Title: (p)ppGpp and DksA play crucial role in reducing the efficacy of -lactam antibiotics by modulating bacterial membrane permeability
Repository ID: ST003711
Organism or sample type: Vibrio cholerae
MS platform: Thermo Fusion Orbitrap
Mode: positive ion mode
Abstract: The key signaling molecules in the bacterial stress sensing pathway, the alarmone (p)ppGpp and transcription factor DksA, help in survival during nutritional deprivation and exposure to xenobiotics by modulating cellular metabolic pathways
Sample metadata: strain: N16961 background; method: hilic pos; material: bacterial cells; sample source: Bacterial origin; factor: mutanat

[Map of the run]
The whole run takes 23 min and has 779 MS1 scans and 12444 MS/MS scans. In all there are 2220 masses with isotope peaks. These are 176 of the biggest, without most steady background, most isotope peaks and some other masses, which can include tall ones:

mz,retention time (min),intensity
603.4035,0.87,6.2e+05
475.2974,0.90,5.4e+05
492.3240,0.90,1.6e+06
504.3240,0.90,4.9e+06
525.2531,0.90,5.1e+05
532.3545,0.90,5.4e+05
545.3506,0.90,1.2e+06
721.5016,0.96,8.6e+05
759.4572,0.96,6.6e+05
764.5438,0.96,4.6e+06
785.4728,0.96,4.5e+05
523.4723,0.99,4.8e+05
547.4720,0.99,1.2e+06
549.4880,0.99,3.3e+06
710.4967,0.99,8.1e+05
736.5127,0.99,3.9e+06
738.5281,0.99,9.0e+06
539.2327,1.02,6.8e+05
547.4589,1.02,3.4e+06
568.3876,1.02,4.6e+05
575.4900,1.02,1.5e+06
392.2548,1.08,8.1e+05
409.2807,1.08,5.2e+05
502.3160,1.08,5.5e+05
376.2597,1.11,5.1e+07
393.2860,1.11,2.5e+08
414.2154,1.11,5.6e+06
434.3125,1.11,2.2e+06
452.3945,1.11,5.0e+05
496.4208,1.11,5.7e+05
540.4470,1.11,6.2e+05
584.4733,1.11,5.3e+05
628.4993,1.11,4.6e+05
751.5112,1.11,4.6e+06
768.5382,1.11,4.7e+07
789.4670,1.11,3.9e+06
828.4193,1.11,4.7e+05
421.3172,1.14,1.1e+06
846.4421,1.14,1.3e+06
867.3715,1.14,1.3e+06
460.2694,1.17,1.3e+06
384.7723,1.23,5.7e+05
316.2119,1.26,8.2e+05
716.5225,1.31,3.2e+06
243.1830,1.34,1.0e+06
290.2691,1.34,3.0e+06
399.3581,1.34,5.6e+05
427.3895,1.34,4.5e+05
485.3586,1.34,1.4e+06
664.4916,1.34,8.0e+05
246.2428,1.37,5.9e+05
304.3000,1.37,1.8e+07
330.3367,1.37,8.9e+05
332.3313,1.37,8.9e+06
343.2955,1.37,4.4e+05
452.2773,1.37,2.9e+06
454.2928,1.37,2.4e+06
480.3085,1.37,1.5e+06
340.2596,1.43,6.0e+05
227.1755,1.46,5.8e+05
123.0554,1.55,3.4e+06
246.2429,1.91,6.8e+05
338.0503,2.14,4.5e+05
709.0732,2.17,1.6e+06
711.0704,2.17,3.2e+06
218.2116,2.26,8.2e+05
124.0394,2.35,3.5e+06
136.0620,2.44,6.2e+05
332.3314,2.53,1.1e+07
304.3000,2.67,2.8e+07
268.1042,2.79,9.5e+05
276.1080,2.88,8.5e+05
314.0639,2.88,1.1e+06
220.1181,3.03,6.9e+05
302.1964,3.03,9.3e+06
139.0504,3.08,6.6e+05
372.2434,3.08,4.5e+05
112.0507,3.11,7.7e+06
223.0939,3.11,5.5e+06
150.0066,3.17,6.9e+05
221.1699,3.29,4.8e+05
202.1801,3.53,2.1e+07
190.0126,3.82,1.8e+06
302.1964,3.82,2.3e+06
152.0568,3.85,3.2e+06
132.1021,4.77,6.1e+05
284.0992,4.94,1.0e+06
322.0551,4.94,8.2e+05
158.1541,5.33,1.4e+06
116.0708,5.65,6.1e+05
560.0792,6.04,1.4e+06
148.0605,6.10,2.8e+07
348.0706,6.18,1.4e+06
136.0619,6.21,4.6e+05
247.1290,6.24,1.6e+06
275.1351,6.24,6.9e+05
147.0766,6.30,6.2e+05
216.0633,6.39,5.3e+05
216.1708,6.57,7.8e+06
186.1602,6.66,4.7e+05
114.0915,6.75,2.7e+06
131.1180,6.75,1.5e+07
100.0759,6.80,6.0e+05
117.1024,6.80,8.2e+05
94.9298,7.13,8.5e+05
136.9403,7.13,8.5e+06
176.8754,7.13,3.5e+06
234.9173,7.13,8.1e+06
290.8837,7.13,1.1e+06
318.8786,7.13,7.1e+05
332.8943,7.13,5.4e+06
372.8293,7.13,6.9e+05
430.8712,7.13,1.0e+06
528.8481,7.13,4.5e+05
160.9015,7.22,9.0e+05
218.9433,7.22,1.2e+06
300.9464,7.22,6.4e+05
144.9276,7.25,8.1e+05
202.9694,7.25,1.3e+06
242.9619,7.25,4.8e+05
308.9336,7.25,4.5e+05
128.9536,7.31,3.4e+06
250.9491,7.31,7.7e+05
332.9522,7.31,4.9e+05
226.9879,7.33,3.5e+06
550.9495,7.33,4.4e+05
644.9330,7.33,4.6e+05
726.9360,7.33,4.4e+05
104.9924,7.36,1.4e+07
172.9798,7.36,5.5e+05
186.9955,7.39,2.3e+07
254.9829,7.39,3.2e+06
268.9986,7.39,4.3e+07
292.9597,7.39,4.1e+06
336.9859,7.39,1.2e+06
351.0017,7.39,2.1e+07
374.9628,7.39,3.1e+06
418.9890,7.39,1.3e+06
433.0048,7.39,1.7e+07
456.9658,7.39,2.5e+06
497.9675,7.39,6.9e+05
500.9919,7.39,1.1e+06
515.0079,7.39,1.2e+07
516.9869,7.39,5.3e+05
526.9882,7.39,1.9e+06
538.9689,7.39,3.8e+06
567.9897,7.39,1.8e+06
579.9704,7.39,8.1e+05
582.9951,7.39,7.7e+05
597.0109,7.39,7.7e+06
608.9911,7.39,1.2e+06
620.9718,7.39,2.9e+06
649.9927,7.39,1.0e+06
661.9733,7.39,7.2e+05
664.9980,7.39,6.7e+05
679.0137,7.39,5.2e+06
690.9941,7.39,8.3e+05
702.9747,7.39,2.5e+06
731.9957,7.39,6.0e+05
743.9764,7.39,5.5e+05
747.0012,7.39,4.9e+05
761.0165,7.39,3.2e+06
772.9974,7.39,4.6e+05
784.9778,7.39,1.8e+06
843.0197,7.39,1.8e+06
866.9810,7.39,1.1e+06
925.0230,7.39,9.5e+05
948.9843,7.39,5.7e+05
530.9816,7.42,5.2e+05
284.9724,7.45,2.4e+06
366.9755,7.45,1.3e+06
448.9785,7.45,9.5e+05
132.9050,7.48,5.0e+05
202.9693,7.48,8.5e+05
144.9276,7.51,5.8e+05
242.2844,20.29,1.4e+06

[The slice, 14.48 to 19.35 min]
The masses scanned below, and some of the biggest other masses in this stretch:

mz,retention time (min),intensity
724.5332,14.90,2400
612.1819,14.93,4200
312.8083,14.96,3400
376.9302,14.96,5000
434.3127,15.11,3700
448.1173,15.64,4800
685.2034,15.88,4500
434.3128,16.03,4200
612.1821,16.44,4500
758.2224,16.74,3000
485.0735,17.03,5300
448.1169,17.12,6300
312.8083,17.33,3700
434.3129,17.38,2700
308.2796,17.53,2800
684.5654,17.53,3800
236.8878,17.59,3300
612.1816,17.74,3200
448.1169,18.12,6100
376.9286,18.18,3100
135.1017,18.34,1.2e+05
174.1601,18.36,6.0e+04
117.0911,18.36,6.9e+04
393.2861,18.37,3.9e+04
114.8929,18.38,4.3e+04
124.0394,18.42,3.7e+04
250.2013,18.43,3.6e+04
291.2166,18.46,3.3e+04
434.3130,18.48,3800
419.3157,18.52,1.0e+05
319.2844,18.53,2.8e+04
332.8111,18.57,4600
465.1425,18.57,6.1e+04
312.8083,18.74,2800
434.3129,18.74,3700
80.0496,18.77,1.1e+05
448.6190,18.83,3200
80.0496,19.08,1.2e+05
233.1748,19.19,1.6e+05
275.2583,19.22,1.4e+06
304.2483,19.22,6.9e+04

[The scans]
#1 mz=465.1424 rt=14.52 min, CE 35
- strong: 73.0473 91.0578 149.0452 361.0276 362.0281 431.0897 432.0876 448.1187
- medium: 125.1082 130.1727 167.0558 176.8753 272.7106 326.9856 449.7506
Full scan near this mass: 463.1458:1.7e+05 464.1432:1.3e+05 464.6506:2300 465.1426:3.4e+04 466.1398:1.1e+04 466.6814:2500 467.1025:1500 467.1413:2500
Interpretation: Reads as metal adduct ion.

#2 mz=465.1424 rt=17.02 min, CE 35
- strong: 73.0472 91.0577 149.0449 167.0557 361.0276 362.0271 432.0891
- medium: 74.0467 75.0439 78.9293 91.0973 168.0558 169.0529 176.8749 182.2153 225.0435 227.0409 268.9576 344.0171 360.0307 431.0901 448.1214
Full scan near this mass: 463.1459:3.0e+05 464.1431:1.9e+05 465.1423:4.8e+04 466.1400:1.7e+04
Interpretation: Reads as metal adduct ion.

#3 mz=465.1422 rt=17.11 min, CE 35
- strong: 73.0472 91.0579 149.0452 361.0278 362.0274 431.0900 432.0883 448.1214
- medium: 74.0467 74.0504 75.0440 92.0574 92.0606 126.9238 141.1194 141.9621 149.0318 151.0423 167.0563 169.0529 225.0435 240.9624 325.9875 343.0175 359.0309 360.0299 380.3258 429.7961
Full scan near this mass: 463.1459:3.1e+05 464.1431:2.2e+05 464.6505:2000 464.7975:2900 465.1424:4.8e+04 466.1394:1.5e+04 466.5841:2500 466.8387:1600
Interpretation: Reads as metal adduct ion.

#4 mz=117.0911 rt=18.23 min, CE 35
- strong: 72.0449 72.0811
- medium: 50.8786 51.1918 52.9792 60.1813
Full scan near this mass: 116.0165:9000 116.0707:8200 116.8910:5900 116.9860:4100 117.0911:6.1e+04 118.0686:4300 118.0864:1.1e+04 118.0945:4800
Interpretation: C6H13O2+; most likely C6H12O2 as [M+H]+. No structure assigned. Much of the strong signal is not assigned to this ion.

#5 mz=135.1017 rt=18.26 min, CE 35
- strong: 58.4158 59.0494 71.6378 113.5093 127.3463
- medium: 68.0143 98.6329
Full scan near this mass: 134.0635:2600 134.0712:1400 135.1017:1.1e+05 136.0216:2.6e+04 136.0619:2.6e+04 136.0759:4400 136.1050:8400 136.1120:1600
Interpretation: Composition C6H15O3+; not identified further. This scan alone may not settle the call. Much of the strong signal is not assigned to this ion.

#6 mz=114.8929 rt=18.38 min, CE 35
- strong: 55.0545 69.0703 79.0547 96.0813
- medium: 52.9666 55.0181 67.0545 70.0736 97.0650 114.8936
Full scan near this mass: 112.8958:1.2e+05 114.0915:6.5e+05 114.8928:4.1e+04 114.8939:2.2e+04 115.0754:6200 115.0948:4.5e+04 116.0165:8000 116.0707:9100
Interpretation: No confident match or formula. The spectrum may be mixed.

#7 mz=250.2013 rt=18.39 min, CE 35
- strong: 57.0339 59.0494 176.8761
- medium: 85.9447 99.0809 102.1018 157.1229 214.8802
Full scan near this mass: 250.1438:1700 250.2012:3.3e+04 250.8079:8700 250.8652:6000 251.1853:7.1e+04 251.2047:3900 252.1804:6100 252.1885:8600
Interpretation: Tentative composition C12H28NO4+.
Fragment ions: 57.0339 = C3H5O+ | 59.0494 = C3H7O+ (loss of C9H21NO3) | 99.0809 = C6H11O+ | 157.1229 = C9H17O2+
Possible structures for C12H24O4 [M+NH4]+ (probability): C=CCOCC(C)OCC(C)OCC(C)O: 0.31 | 2-[2-(2-prop-2-enoxypropoxy)propoxy]propan-1-ol, C=CCOC(C)COC(C)COC(C)CO: 0.05 | none of these: 0.64

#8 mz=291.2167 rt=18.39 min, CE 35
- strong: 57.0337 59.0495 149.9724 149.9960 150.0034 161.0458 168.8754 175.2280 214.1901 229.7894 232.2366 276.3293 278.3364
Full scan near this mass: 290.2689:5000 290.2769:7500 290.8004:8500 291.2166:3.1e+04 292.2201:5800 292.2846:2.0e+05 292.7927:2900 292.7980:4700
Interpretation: Tentative composition C15H31O5+. This scan alone may not settle the call. Much of the strong signal is not assigned to this ion.

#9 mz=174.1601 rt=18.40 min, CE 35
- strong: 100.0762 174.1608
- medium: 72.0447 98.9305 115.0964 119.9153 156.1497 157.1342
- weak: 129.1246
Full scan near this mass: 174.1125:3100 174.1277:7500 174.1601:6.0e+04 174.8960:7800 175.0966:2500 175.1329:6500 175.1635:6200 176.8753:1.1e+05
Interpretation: [M+H]+ of C8H19N3O; best candidate, uncertain: N-[3-(3-aminopropylamino)propyl]acetamide, CC(=O)NCCCNCCCN. Likely class: Carboxylic acids and derivatives.
Fragment ions: 72.0447 = C3H6NO+ (loss of C5H14N2) | 100.0762 = C5H10NO+ (loss of C3H10N2) | 156.1497 = C8H18N3+ (loss of H2O) | 157.1342 = C8H17N2O+ (loss of NH3) | 174.1608 = precursor
Possible structures for C8H19N3O [M+H]+ (probability): N-[3-(3-aminopropylamino)propyl]acetamide, CC(=O)NCCCNCCCN: 0.50 | none of these: 0.50

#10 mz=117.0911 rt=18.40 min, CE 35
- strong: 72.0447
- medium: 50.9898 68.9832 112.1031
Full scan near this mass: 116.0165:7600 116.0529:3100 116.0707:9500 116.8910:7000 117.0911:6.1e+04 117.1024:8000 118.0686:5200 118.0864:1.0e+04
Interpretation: C6H13O2+; most likely C6H12O2 as [M+H]+. No structure assigned. Much of the strong signal is not assigned to this ion.

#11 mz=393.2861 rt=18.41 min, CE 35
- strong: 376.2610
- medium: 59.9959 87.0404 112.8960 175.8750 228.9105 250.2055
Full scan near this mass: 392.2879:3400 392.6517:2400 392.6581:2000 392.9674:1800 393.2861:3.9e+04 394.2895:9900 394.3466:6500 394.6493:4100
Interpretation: [M+NH4]+ of C21H33N3O3; best candidate, uncertain: CC(C)(C)C(=O)Nc1cc(NC(=O)C(C)(C)C)cc(NC(=O)C(C)(C)C)c1. Likely class: Benzene and substituted derivatives. This scan alone may not settle the call.
Fragment ions: 376.2610 = C21H34N3O3+ (loss of NH3)
Possible structures for C21H33N3O3 [M+NH4]+ (probability): CC(C)(C)C(=O)Nc1cc(NC(=O)C(C)(C)C)cc(NC(=O)C(C)(C)C)c1: 0.56 | none of these: 0.44

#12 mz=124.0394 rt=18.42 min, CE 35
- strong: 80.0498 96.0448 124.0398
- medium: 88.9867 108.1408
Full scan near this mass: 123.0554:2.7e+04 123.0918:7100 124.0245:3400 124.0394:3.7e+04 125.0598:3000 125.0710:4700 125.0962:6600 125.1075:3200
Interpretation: [M+H]+ of C6H5NO2; best candidate, uncertain: nicotinic acid, O=C(O)c1cccnc1.
Fragment ions: 80.0498 = C5H6N+ (loss of CO2) | 96.0448 = C5H6NO+ (loss of CO) | 124.0398 = precursor
Possible structures for C6H5NO2 [M+H]+ (probability): nicotinic acid, O=C(O)c1cccnc1: 0.59 | Isonicotinic acid, O=C(O)c1ccncc1: 0.20 | none of these: 0.21

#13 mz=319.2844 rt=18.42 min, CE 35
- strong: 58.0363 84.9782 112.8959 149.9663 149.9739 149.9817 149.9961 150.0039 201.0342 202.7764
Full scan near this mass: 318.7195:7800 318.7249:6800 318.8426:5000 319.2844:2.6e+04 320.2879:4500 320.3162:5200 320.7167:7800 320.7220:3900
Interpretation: Tentative composition C18H39O4+. Another ion of the same compound would help confirm this. Much of the strong signal is not assigned to this ion.

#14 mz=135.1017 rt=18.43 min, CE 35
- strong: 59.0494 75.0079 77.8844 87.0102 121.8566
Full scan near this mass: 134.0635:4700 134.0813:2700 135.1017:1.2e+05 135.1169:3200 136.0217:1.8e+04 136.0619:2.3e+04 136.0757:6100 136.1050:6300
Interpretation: C6H15O3+; most likely C6H14O3 as [M+H]+. No structure assigned. Much of the strong signal is not assigned to this ion.

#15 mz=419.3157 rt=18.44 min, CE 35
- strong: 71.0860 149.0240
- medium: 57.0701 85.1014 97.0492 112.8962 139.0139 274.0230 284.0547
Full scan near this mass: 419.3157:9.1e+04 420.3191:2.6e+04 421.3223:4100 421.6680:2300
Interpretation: Formula candidates: C26H43O4+ 0.84. Under C26H43O4+: peaks explained: 149.0240 C8H5O3+, 85.1014 C6H13+, 71.0860 C5H11+, 57.0701 C4H9+. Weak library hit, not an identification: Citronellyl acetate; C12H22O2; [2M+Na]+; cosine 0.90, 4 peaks.

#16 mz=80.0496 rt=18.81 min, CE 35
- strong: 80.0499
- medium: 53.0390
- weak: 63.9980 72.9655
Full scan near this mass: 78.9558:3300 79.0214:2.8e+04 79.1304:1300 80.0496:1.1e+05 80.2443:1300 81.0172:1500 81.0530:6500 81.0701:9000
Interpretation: Tentative composition C5H6N+. Possibly formed in the source.
Fragment ions: 53.0390 = C4H5+ (loss of HCN) | 80.0499 = precursor

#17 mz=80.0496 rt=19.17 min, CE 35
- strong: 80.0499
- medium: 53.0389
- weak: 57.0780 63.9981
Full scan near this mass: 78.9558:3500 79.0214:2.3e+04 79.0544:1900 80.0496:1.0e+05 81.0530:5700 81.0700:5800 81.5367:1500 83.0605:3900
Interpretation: Composition C5H6N+; not identified further. Possibly formed in the source.
Fragment ions: 53.0389 = C4H5+ (loss of HCN) | 80.0499 = precursor

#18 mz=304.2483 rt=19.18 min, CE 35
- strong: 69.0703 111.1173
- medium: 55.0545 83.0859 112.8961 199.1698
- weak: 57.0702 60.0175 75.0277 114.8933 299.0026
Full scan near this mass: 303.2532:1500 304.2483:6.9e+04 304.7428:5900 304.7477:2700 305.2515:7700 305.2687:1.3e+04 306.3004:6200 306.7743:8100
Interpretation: [M+NH4]+ of C16H30O4: 2,2,4-Trimethyl-1,3-pentadienol diisobutyrate, CC(C)C(=O)OCC(C)(C)C(OC(=O)C(C)C)C(C)C.
Fragment ions: 55.0545 = C4H7+ | 69.0703 = C5H9+ | 83.0859 = C6H11+ | 111.1173 = C8H15+ (loss of C8H19NO4) | 199.1698 = C12H23O2+ (loss of C4H11NO2)
Possible structures for C16H30O4 [M+NH4]+ (probability): 2,2,4-Trimethyl-1,3-pentadienol diisobutyrate, CC(C)C(=O)OCC(C)(C)C(OC(=O)C(C)C)C(C)C: 0.91 | none of these: 0.09

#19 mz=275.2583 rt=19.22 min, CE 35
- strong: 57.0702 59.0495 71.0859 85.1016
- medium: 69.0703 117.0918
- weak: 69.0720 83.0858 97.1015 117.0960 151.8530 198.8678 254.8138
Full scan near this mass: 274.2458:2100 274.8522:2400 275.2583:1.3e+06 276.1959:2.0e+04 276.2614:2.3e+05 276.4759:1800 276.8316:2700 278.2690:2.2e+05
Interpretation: C16H35O3+; most likely C16H34O3 as [M+H]+. No structure assigned.
Fragment ions: 57.0702 = C4H9+ | 59.0495 = C3H7O+ | 69.0703 = C5H9+ | 71.0859 = C5H11+ | 85.1016 = C6H13+ (loss of C10H22O3) | 117.0918 = C6H13O2+ (loss of C10H22O)
Possible structures for C16H34O3 [M+H]+ (probability): 1-(1-decoxypropan-2-yloxy)propan-2-ol, CCCCCCCCCCOCC(C)OCC(C)O: 0.11 | CC(C)CCCC(C)CCOCC(C)OCC(C)O (in silico): 0.08 | none of these: 0.81

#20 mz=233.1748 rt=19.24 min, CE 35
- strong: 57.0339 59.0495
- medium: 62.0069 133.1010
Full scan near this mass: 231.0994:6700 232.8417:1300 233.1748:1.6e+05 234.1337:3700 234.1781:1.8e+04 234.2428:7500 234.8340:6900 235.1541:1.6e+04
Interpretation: Composition C12H25O4+; not identified further.
Fragment ions: 57.0339 = C3H5O+ (loss of C9H20O3) | 59.0495 = C3H7O+ (loss of C9H18O3) | 133.1010 = C10H13+
Possible structures (probability): 3-[3-(3-prop-2-enoxypropoxy)propoxy]propan-1-ol, C=CCOCCCOCCCOCCCO as [M+H]+: 0.06 | Tetrapropylene glycol, CC(O)COC(C)COC(C)COC(C)CO as [M+H-H2O]+: 0.06 | CC=COC(C)COCC(C)OCC(C)O as [M+H]+ (in silico): 0.04 | none of these: 0.84

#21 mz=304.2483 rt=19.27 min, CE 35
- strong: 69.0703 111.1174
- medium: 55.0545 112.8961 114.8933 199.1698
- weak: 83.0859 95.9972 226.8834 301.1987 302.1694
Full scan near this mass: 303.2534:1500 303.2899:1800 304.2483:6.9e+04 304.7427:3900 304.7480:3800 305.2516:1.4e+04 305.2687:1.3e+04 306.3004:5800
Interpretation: [M+NH4]+ of C16H30O4: 2,2,4-Trimethyl-1,3-pentadienol diisobutyrate, CC(C)C(=O)OCC(C)(C)C(OC(=O)C(C)C)C(C)C.
Fragment ions: 55.0545 = C4H7+ | 69.0703 = C5H9+ | 111.1174 = C8H15+ (loss of C8H19NO4) | 199.1698 = C12H23O2+ (loss of C4H11NO2)
Possible structures for C16H30O4 [M+NH4]+ (probability): 2,2,4-Trimethyl-1,3-pentadienol diisobutyrate, CC(C)C(=O)OCC(C)(C)C(OC(=O)C(C)C)C(C)C: 0.91 | none of these: 0.09

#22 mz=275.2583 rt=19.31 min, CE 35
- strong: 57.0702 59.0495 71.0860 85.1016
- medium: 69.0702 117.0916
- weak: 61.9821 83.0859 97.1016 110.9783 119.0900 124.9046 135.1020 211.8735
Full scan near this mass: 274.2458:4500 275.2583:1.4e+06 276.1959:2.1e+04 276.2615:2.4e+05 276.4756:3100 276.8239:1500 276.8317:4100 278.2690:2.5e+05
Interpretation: C16H35O3+; most likely C16H34O3 as [M+H]+. No structure assigned.
Fragment ions: 57.0702 = C4H9+ | 59.0495 = C3H7O+ | 69.0702 = C5H9+ | 71.0860 = C5H11+ | 85.1016 = C6H13+ (loss of C10H22O3) | 117.0916 = C6H13O2+ (loss of C10H22O)
Possible structures for C16H34O3 [M+H]+ (probability): 1-(1-decoxypropan-2-yloxy)propan-2-ol, CCCCCCCCCCOCC(C)OCC(C)O: 0.11 | CC(C)CCCC(C)CCOCC(C)OCC(C)O (in silico): 0.08 | none of these: 0.81

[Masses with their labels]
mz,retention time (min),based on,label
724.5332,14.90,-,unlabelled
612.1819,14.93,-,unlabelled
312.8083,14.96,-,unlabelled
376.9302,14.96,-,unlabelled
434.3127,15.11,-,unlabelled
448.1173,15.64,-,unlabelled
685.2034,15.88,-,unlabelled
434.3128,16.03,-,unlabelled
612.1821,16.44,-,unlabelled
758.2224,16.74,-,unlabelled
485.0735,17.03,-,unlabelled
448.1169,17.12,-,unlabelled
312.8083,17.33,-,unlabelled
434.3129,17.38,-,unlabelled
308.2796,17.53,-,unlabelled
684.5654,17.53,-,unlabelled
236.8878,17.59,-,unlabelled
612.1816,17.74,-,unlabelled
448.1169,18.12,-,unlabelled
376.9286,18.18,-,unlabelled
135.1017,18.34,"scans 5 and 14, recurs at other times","probably C6H14O3 [M+H]+ (the spectrum may be mixed) (perhaps background, or a peak's tail)"
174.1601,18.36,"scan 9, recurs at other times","tentatively N-[3-(3-aminopropylamino)propyl]acetamide, C8H19N3O [M+H]+ (perhaps background, or a peak's tail)"
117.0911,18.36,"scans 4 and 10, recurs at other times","probably C6H12O2 [M+H]+ (the spectrum may be mixed) (perhaps background, or a peak's tail)"
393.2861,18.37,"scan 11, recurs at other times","tentatively CC(C)(C)C(=O)Nc1cc(NC(=O)C(C)(C)C)cc(NC(=O)C(C)(C)C)c1, C21H33N3O3 [M+NH4]+, usually a lab contaminant (perhaps background, or a peak's tail)"
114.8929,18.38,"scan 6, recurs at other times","unlabelled (perhaps background, or a peak's tail)"
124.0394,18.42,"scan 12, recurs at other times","tentatively nicotinic acid, C6H5NO2 [M+H]+ (perhaps background, or a peak's tail)"
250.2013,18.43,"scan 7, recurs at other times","tentatively C12H28NO4+ (perhaps background, or a peak's tail)"
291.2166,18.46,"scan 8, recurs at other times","tentatively C15H31O5+ (the spectrum may be mixed) (perhaps background, or a peak's tail)"
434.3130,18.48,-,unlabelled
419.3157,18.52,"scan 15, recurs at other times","unlabelled (perhaps background, or a peak's tail)"
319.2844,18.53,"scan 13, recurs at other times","tentatively C18H39O4+ (the spectrum may be mixed) (perhaps background, or a peak's tail)"
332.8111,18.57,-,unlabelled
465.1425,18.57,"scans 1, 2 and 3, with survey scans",probably an isotope peak of 462.1469
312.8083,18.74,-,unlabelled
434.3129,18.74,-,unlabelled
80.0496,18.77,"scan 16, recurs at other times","tentatively C5H6N+ (perhaps background, or a peak's tail)"
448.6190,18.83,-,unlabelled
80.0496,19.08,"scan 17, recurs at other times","C5H6N+ (perhaps background, or a peak's tail)"
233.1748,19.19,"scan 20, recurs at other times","C12H25O4+ (perhaps background, or a peak's tail)"
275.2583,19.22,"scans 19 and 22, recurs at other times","probably C16H34O3 [M+H]+ (perhaps background, or a peak's tail)"
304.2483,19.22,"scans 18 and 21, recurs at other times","2,2,4-Trimethyl-1,3-pentadienol diisobutyrate, C16H30O4 [M+NH4]+, usually a lab contaminant (perhaps background, or a peak's tail)"